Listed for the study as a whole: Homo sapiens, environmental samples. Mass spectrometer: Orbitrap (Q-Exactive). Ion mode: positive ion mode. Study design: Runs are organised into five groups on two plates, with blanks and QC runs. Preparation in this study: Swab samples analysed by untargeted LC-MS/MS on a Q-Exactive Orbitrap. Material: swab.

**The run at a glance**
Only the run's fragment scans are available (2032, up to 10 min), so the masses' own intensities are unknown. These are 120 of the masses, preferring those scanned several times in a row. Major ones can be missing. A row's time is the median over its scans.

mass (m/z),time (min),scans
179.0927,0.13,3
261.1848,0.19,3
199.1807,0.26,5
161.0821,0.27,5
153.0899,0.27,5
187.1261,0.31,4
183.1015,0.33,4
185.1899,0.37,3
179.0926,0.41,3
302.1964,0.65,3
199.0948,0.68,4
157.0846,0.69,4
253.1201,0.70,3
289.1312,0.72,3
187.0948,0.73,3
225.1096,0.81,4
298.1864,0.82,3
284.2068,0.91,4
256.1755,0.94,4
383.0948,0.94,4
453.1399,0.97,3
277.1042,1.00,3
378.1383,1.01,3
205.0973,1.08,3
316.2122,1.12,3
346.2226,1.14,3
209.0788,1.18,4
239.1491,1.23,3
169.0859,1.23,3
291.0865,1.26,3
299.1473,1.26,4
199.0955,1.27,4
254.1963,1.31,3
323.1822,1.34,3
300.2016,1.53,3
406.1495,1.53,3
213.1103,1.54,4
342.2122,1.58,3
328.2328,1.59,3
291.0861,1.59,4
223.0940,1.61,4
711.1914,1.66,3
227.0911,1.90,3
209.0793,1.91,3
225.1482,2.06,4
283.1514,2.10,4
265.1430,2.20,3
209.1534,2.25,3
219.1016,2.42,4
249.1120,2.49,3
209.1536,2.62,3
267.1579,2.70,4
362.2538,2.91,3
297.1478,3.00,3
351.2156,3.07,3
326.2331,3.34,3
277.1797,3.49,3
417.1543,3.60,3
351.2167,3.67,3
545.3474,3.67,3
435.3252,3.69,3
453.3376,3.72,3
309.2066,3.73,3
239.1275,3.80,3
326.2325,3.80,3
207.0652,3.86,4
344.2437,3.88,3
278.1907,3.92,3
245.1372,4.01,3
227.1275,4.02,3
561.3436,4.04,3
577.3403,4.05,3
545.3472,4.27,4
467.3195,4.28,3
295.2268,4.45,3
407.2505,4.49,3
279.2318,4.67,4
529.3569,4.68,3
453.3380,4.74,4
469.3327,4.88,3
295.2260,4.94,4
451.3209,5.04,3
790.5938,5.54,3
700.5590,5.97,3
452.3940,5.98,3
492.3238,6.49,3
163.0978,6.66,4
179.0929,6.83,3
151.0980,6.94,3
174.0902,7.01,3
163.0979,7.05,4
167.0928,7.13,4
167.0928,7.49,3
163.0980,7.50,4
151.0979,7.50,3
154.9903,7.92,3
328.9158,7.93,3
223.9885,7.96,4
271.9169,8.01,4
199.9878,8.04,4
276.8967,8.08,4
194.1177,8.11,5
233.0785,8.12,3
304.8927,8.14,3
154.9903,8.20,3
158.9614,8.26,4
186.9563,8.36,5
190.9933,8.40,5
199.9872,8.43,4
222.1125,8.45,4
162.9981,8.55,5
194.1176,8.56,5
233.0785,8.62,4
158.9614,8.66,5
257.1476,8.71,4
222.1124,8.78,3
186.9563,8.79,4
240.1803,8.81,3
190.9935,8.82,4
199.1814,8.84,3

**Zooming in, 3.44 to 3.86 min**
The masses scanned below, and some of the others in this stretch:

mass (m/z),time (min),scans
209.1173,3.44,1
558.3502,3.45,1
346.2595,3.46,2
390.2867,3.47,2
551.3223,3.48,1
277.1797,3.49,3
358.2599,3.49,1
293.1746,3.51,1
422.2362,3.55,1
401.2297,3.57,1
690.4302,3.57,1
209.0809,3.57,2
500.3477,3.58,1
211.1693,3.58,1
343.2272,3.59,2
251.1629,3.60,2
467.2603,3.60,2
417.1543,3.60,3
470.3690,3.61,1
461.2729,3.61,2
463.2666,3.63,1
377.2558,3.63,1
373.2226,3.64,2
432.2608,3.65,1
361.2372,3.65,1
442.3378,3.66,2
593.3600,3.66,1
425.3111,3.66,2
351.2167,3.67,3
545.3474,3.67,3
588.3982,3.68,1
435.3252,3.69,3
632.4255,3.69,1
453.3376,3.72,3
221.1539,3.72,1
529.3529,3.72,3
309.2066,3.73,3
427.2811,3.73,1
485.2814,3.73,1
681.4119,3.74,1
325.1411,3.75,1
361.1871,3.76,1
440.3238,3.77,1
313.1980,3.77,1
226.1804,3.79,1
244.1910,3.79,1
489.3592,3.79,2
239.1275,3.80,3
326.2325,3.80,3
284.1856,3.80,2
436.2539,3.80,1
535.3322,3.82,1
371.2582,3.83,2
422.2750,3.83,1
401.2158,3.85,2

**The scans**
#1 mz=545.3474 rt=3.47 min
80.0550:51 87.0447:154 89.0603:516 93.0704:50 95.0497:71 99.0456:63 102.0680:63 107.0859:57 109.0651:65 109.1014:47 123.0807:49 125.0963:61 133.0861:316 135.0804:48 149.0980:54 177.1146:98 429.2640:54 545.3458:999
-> Best ion formula, uncertain: C32H49O7+.
Peaks: m/z 545.3458 C32H49O7+ precursor | m/z 429.2640 C26H37O5+ (loss of C6H12O2) | m/z 109.1014 C8H13+ | m/z 109.0651 C7H9O+ | m/z 107.0859 C8H11+ | m/z 95.0497 C6H7O+ | m/z 93.0704 C7H9+ | m/z 87.0447 C4H7O2+

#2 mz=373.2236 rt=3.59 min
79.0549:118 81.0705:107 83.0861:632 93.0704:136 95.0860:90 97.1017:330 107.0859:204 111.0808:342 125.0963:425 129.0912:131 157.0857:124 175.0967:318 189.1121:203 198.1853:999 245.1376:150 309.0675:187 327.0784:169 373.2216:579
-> Low-mass fragments fit 129.0912 C7H13O2+, 111.0808 C7H11O+, 107.0859 C8H11+, 97.1017 C7H13+, 95.0860 C7H11+, 93.0704 C7H9+, 83.0861 C6H11+, 81.0705 C6H9+, 79.0549 C6H7+. Formula candidates: C20H29N4O3+, score 0.40. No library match.

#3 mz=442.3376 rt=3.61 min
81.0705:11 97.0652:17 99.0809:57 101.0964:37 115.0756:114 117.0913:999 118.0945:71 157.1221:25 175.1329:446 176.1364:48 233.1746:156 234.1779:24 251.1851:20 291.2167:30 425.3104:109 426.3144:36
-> [M+NH4]+ of C21H44O8, probably PPG (7), CC(O)COC(C)COC(C)COC(C)COC(C)COC(C)COC(C)CO.
Peaks: m/z 425.3104 C21H45O8+ (loss of NH3) | m/z 233.1746 C12H25O4+ | m/z 175.1329 C9H19O3+ | m/z 117.0913 C6H13O2+ | m/z 115.0756 C6H11O2+ | m/z 99.0809 C6H11O+
Ranked candidates for C21H44O8 [M+NH4]+: PPG (7), CC(O)COC(C)COC(C)COC(C)COC(C)COC(C)COC(C)CO 76% | CC(O)COCC(C)OCC(C)OCC(C)OCC(C)OCC(C)OCC(C)O 4% | other 20%

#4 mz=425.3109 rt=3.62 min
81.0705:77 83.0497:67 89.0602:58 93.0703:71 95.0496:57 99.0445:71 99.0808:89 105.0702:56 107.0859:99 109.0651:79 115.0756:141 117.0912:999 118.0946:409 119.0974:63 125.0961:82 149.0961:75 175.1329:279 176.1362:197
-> Elutes with scan 3, and the two masses fit one molecule, C21H44O8, as [M+NH4]+ there and [M+H]+ here. [M+H]+ of C21H44O8; probably PPG (7), CC(O)COC(C)COC(C)COC(C)COC(C)COC(C)COC(C)CO or a near isomer.
Peaks: m/z 175.1329 C9H19O3+ | m/z 149.0961 C10H13O+ | m/z 117.0912 C6H13O2+ | m/z 115.0756 C6H11O2+ | m/z 109.0651 C7H9O+ | m/z 107.0859 C8H11+ | m/z 105.0702 C8H9+ | m/z 99.0808 C6H11O+ | m/z 99.0445 C5H7O2+ | m/z 95.0496 C6H7O+ | m/z 93.0703 C7H9+ | m/z 89.0602 C4H9O2+ | m/z 83.0497 C5H7O+ | m/z 81.0705 C6H9+
Ranked candidates for C21H44O8 [M+H]+: PPG (7), CC(O)COC(C)COC(C)COC(C)COC(C)COC(C)COC(C)CO 33% | OCCCOCCCOCCCOCCCOCCCOCCCOCCCO 5% | CC(O)COCC(C)OCC(C)OCC(C)OCC(C)OCC(C)OCC(C)O 4% | other 58%

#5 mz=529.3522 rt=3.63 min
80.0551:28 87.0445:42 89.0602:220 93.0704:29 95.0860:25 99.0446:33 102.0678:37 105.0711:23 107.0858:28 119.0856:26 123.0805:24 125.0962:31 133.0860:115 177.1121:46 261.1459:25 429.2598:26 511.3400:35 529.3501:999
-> Low-mass fragments fit 119.0856 C9H11+, 107.0858 C8H11+, 99.0446 C5H7O2+, 95.0860 C7H11+, 93.0704 C7H9+, 89.0602 C4H9O2+, 87.0445 C4H7O2+. Formula: undetermined. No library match.

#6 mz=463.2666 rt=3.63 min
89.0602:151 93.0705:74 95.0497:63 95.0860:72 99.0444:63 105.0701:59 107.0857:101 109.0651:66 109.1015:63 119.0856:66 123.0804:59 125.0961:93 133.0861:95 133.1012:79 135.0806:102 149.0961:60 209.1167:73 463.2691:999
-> Elutes with scan 3, and the two masses fit one molecule, C21H44O8, as [M+NH4]+ there and [M+K]+ here. Going by this scan only: Best ion formula, uncertain: C26H39O7+. May be an in-source fragment.
Peaks: m/z 463.2691 C26H39O7+ precursor | m/z 209.1167 C12H17O3+ | m/z 149.0961 C10H13O+ | m/z 119.0856 C9H11+ | m/z 109.1015 C8H13+ | m/z 109.0651 C7H9O+ | m/z 107.0857 C8H11+ | m/z 105.0701 C8H9+ | m/z 99.0444 C5H7O2+ | m/z 95.0860 C7H11+ | m/z 95.0497 C6H7O+ | m/z 93.0705 C7H9+

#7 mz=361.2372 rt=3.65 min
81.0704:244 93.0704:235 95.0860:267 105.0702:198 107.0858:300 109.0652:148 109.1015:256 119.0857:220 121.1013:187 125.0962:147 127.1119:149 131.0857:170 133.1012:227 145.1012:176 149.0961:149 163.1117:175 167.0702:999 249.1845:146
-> The ion is C22H33O4+.
Peaks: m/z 249.1845 C16H25O2+ (loss of C6H8O2) | m/z 167.0702 C9H11O3+ (loss of C13H22O) | m/z 163.1117 C11H15O+ (loss of C11H18O3) | m/z 149.0961 C10H13O+ | m/z 145.1012 C11H13+ | m/z 131.0857 C10H11+ | m/z 127.1119 C8H15O+ | m/z 121.1013 C9H13+ | m/z 119.0857 C9H11+ | m/z 109.1015 C8H13+ | m/z 109.0652 C7H9O+ | m/z 107.0858 C8H11+ | m/z 105.0702 C8H9+ | m/z 95.0860 C7H11+ | m/z 93.0704 C7H9+ | m/z 81.0704 C6H9+

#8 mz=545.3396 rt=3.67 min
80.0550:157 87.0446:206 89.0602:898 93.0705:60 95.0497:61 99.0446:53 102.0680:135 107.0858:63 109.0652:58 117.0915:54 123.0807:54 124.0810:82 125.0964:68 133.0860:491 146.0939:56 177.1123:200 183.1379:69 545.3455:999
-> Low-mass fragments fit 117.0915 C6H13O2+, 109.0652 C7H9O+, 107.0858 C8H11+, 99.0446 C5H7O2+, 95.0497 C6H7O+, 93.0705 C7H9+, 89.0602 C4H9O2+, 87.0446 C4H7O2+. Formula: undetermined. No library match.

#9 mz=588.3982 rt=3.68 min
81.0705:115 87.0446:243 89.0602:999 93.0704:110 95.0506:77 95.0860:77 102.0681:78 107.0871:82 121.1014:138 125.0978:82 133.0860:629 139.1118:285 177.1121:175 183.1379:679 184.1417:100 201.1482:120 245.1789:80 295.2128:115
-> Likely formula C27H54O12 ([M+NH4]+, ion C27H58NO12+).
Peaks: m/z 295.2128 C14H31O6+ | m/z 201.1482 C11H21O3+ | m/z 183.1379 C11H19O2+ | m/z 177.1121 C8H17O4+ | m/z 139.1118 C9H15O+ | m/z 121.1014 C9H13+ | m/z 95.0860 C7H11+ | m/z 93.0704 C7H9+ | m/z 89.0602 C4H9O2+ | m/z 87.0446 C4H7O2+ | m/z 81.0705 C6H9+

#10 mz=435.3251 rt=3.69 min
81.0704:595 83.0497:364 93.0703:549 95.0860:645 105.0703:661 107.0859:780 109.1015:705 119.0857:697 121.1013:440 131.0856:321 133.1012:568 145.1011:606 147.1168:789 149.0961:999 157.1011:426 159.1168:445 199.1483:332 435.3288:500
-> The ion is C30H43O2+. Likely class: Prenol lipids.
Peaks: m/z 435.3288 C30H43O2+ precursor | m/z 199.1483 C15H19+ | m/z 159.1168 C12H15+ | m/z 157.1011 C12H13+ | m/z 149.0961 C10H13O+ | m/z 147.1168 C11H15+ | m/z 145.1011 C11H13+ | m/z 131.0856 C10H11+ | m/z 121.1013 C9H13+ | m/z 119.0857 C9H11+ | m/z 109.1015 C8H13+ | m/z 107.0859 C8H11+ | m/z 105.0703 C8H9+ | m/z 95.0860 C7H11+ | m/z 93.0703 C7H9+ | m/z 83.0497 C5H7O+ | m/z 81.0704 C6H9+

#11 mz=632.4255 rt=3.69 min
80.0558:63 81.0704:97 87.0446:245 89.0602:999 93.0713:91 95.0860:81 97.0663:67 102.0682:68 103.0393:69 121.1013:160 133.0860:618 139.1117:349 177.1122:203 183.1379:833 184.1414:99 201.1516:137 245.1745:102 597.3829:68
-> Likely formula C29H58O13 ([M+NH4]+, ion C29H62NO13+).
Peaks: m/z 597.3829 C29H57O12+ (loss of H2O + NH3) | m/z 245.1745 C13H25O4+ | m/z 201.1516 C14H19N+• | m/z 183.1379 C11H19O2+ | m/z 177.1122 C8H17O4+ | m/z 139.1117 C9H15O+ | m/z 121.1013 C9H13+ | m/z 103.0393 C4H7O3+ | m/z 95.0860 C7H11+ | m/z 89.0602 C4H9O2+ | m/z 87.0446 C4H7O2+ | m/z 81.0704 C6H9+

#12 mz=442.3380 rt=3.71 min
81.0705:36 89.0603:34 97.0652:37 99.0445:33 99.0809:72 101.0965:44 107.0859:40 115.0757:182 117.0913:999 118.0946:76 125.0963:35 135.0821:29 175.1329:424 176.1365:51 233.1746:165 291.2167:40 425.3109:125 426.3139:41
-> [M+NH4]+ of C21H44O8; probably PPG (7), CC(O)COC(C)COC(C)COC(C)COC(C)COC(C)COC(C)CO or a near isomer. Likely class: Organooxygen compounds.
Peaks: m/z 425.3109 C21H45O8+ (loss of NH3) | m/z 233.1746 C12H25O4+ | m/z 175.1329 C9H19O3+ | m/z 117.0913 C6H13O2+ | m/z 115.0757 C6H11O2+ | m/z 107.0859 C8H11+ | m/z 101.0965 C6H13O+ | m/z 99.0809 C6H11O+
Ranked candidates for C21H44O8 [M+NH4]+: PPG (7), CC(O)COC(C)COC(C)COC(C)COC(C)COC(C)COC(C)CO 44% | OCCCOCCCOCCCOCCCOCCCOCCCOCCCO 10% | CC(O)COCC(C)OCC(C)OCC(C)OCC(C)OCC(C)OCC(C)O 7% | other 39%

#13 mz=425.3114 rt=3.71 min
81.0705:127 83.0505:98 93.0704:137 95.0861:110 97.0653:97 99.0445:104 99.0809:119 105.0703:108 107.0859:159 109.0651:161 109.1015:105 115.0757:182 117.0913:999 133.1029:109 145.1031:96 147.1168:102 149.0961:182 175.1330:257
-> Appears at about the same time as scan 3, and the two masses fit one molecule, C21H44O8, as [M+NH4]+ there and [M+H]+ here. [M+H]+ of C21H44O8; probably PPG (7), CC(O)COC(C)COC(C)COC(C)COC(C)COC(C)COC(C)CO or a near isomer. Likely class: Organooxygen compounds.
Peaks: m/z 175.1330 C9H19O3+ | m/z 149.0961 C10H13O+ | m/z 147.1168 C11H15+ | m/z 117.0913 C6H13O2+ | m/z 115.0757 C6H11O2+ | m/z 109.1015 C8H13+ | m/z 109.0651 C7H9O+ | m/z 107.0859 C8H11+ | m/z 105.0703 C8H9+ | m/z 99.0809 C6H11O+ | m/z 99.0445 C5H7O2+ | m/z 97.0653 C6H9O+ | m/z 95.0861 C7H11+ | m/z 93.0704 C7H9+ | m/z 81.0705 C6H9+
Ranked candidates for C21H44O8 [M+H]+: PPG (7), CC(O)COC(C)COC(C)COC(C)COC(C)COC(C)COC(C)CO 33% | OCCCOCCCOCCCOCCCOCCCOCCCOCCCO 5% | CC(O)COCC(C)OCC(C)OCC(C)OCC(C)OCC(C)OCC(C)O 4% | other 58%

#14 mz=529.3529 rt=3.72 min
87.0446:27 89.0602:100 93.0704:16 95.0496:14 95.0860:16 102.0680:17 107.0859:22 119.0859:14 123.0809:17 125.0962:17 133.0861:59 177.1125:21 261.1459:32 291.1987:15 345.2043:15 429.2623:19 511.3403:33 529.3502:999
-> Low-mass fragments fit 119.0859 C9H11+, 107.0859 C8H11+, 95.0860 C7H11+, 95.0496 C6H7O+, 93.0704 C7H9+, 89.0602 C4H9O2+, 87.0446 C4H7O2+. Formula: undetermined. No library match.

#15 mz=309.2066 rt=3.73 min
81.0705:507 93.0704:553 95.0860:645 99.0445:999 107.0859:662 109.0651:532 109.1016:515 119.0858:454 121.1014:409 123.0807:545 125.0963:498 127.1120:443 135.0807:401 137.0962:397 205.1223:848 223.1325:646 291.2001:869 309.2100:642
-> Low-mass fragments fit 127.1120 C8H15O+, 121.1014 C9H13+, 119.0858 C9H11+, 109.1016 C8H13+, 109.0651 C7H9O+, 107.0859 C8H11+, 99.0445 C5H7O2+, 95.0860 C7H11+, 93.0704 C7H9+, 81.0705 C6H9+. Formula: undetermined. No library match.

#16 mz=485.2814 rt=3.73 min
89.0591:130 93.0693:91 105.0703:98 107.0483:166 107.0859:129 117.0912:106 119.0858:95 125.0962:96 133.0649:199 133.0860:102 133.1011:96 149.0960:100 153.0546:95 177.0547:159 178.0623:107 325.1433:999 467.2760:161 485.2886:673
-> Low-mass fragments fit 119.0858 C9H11+, 117.0912 C6H13O2+, 107.0859 C8H11+, 105.0703 C8H9+, 93.0693 C7H9+, 89.0591 C4H9O2+. Formula: undetermined. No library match.

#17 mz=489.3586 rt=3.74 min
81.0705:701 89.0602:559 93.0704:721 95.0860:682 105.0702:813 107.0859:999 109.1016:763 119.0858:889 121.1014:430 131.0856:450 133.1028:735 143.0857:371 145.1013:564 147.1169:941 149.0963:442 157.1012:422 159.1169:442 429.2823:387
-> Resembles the [M+H]+ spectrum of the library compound (CC(C(O)C=CC(C)(C)O)C1CCC2(C)C3C(=O)C=C4C(CCC(O)C4(C)C)C3(C)CCC12C, m/z 473.3625); the precursor differs by +O. Likely C30H48O5, observed as [M+H]+. Suggests an extra oxygen (hydroxylated or oxidized form). Treat the relationship as a lead only.
Peaks: m/z 159.1169 C12H15+ | m/z 157.1012 C12H13+ | m/z 149.0963 C10H13O+ | m/z 147.1169 C11H15+ | m/z 145.1013 C11H13+ | m/z 143.0857 C11H11+ | m/z 131.0856 C10H11+ | m/z 121.1014 C9H13+ | m/z 119.0858 C9H11+ | m/z 109.1016 C8H13+ | m/z 107.0859 C8H11+ | m/z 105.0702 C8H9+ | m/z 95.0860 C7H11+ | m/z 93.0704 C7H9+ | m/z 81.0705 C6H9+

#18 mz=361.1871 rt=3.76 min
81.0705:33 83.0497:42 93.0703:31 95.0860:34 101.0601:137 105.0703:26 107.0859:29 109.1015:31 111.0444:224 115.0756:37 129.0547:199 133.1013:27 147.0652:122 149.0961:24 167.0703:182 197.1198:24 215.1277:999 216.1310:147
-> Best ion formula, uncertain: C17H29O8+. This scan alone may not settle the call.
Peaks: m/z 215.1277 C11H19O4+ (loss of C6H10O4) | m/z 167.0703 C9H11O3+ (loss of C8H18O5) | m/z 147.0652 C6H11O4+ | m/z 129.0547 C6H9O3+ | m/z 111.0444 C6H7O2+ | m/z 101.0601 C5H9O2+ | m/z 83.0497 C5H7O+
Ranked candidates for C17H28O8 [M+H]+: CC(C)(COC(=O)CCCCC(=O)O)COC(=O)CCCCC(=O)O 29% | 6-[5-(5-carboxypentanoyloxy)pentoxy]-6-oxohexanoic acid, O=C(O)CCCCC(=O)OCCCCCOC(=O)CCCCC(=O)O 6% | 6-[3-(5-carboxypentanoyloxy)pentoxy]-6-oxohexanoic acid, CCC(CCOC(=O)CCCCC(=O)O)OC(=O)CCCCC(=O)O 5% | 6-[2-(5-carboxypentanoyloxy)pentoxy]-6-oxohexanoic acid, CCCC(COC(=O)CCCCC(=O)O)OC(=O)CCCCC(=O)O 3% | other 57%

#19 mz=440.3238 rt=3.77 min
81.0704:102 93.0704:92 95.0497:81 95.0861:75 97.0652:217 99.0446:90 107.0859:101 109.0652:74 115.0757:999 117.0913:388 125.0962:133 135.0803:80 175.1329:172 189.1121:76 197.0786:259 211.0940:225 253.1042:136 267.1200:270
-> Likely formula C21H42O8 ([M+NH4]+, ion C21H46NO8+).
Peaks: m/z 189.1121 C9H17O4+ | m/z 175.1329 C9H19O3+ | m/z 117.0913 C6H13O2+ | m/z 115.0757 C6H11O2+ | m/z 109.0652 C7H9O+ | m/z 107.0859 C8H11+ | m/z 99.0446 C5H7O2+ | m/z 97.0652 C6H9O+ | m/z 95.0861 C7H11+ | m/z 95.0497 C6H7O+ | m/z 93.0704 C7H9+ | m/z 81.0704 C6H9+

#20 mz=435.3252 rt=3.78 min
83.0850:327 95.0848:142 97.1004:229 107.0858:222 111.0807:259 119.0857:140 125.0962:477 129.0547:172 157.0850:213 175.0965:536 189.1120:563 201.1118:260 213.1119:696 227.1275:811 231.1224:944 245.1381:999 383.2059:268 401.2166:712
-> The ion is C30H43O2+. Another ion of the same compound would help confirm this. Much of the strong signal is not assigned to this ion.

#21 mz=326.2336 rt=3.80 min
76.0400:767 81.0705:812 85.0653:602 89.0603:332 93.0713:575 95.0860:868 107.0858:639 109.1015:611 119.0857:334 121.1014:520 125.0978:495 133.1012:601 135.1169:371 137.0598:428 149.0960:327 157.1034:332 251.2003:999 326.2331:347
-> The ion is C18H32NO4+. This scan alone may not settle the call.
Peaks: m/z 326.2331 C18H32NO4+ precursor | m/z 251.2003 C16H27O2+ (loss of C2H5NO2) | m/z 149.0960 C10H13O+ (loss of C8H19NO3) | m/z 137.0598 C8H9O2+ (loss of C10H23NO2) | m/z 135.1169 C10H15+ (loss of C8H17NO4) | m/z 121.1014 C9H13+ | m/z 119.0857 C9H11+ | m/z 109.1015 C8H13+ | m/z 107.0858 C8H11+ | m/z 95.0860 C7H11+ | m/z 85.0653 C5H9O+ | m/z 81.0705 C6H9+ | m/z 76.0400 C2H6NO2+

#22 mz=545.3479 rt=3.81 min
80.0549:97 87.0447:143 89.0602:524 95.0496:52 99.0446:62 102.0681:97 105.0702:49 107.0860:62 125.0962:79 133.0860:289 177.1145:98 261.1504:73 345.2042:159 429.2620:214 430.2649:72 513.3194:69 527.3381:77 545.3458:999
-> Neutral losses: H2O to 527.3381. Low-mass fragments fit 107.0860 C8H11+, 105.0702 C8H9+, 99.0446 C5H7O2+, 95.0496 C6H7O+, 89.0602 C4H9O2+, 87.0447 C4H7O2+. Formula: undetermined. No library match.

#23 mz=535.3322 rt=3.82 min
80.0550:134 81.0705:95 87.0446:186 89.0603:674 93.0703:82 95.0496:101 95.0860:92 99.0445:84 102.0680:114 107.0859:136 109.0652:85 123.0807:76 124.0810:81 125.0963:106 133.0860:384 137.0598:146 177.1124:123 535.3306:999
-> Low-mass fragments fit 109.0652 C7H9O+, 107.0859 C8H11+, 99.0445 C5H7O2+, 95.0860 C7H11+, 95.0496 C6H7O+, 93.0703 C7H9+, 89.0603 C4H9O2+, 87.0446 C4H7O2+, 81.0705 C6H9+. Formula: undetermined. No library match.

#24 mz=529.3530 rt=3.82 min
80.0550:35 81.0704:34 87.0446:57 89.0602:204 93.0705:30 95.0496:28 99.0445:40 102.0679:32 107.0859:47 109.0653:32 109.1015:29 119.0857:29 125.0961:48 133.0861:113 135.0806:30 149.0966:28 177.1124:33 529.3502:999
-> Low-mass fragments fit 149.0966 C10H13O+, 119.0857 C9H11+, 109.1015 C8H13+, 109.0653 C7H9O+, 107.0859 C8H11+, 99.0445 C5H7O2+, 95.0496 C6H7O+, 93.0705 C7H9+, 89.0602 C4H9O2+, 87.0446 C4H7O2+, 81.0704 C6H9+. Formula: undetermined. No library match.

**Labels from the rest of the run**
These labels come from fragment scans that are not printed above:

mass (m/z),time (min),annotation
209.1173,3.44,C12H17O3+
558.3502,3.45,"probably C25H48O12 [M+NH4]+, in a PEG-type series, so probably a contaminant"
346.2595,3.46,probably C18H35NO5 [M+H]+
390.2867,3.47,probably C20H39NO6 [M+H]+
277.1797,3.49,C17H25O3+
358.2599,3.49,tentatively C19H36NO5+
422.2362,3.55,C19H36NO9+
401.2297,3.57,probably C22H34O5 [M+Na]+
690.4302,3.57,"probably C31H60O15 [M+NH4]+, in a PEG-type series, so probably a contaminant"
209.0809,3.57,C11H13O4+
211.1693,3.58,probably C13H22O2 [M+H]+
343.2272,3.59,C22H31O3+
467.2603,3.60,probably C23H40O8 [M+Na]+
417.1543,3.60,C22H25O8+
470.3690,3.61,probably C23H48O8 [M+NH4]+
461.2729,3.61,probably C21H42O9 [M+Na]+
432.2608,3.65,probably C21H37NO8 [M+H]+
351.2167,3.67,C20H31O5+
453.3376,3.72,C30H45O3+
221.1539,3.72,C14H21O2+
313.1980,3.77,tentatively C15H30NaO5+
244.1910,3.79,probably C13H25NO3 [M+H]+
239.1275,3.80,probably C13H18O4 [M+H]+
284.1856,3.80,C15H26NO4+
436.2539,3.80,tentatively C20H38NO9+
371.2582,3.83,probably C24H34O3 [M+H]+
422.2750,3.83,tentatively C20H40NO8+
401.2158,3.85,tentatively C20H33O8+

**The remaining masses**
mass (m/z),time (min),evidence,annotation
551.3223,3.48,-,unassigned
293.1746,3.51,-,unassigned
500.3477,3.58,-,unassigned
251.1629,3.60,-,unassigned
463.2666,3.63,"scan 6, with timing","tentatively C26H39O7+, though it may just be [M+K]+ of the molecule that gives 425.3111 (likely PPG (7) or an isomer), usually a lab contaminant"
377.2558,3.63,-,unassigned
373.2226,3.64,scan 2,unassigned
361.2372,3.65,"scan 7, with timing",probably [M+H-H2O]+ of the molecule that gives 401.2297 (C22H34O5)
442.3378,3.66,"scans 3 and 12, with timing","probably [M+NH4]+ of the molecule that gives 425.3111 (likely PPG (7) or an isomer), usually a lab contaminant"
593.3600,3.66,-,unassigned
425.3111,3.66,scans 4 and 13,"likely PPG (7) or an isomer, C21H44O8 [M+H]+, usually a lab contaminant"
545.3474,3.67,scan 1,tentatively C32H49O7+
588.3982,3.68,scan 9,probably C27H54O12 [M+NH4]+
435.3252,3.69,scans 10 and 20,C30H43O2+
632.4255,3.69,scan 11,probably C29H58O13 [M+NH4]+
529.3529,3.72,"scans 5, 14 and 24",unassigned
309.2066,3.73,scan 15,unassigned
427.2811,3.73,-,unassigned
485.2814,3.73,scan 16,unassigned
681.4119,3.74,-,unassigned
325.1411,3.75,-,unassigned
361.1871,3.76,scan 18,tentatively C17H29O8+
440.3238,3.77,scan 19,probably C21H42O8 [M+NH4]+
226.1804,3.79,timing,probably [M+H-H2O]+ of the molecule that gives 244.1910 (C13H25NO3)
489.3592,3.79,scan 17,probably C30H48O5 [M+H]+
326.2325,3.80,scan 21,probably C18H32NO4+
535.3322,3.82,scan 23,unassigned

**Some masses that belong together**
- At 3.57 min, 2 masses probably come from one molecule, C22H34O5: 401.2297 [M+Na]+ and 361.2372 [M+H-H2O]+.
- At 3.66 min, 2 masses probably come from one molecule, likely PPG (7) or an isomer (C21H44O8), usually a lab contaminant: 425.3111 [M+H]+ and 442.3378 [M+NH4]+.
- At 3.79 min, 2 masses probably come from one molecule, C13H25NO3: 244.1910 [M+H]+ and 226.1804 [M+H-H2O]+.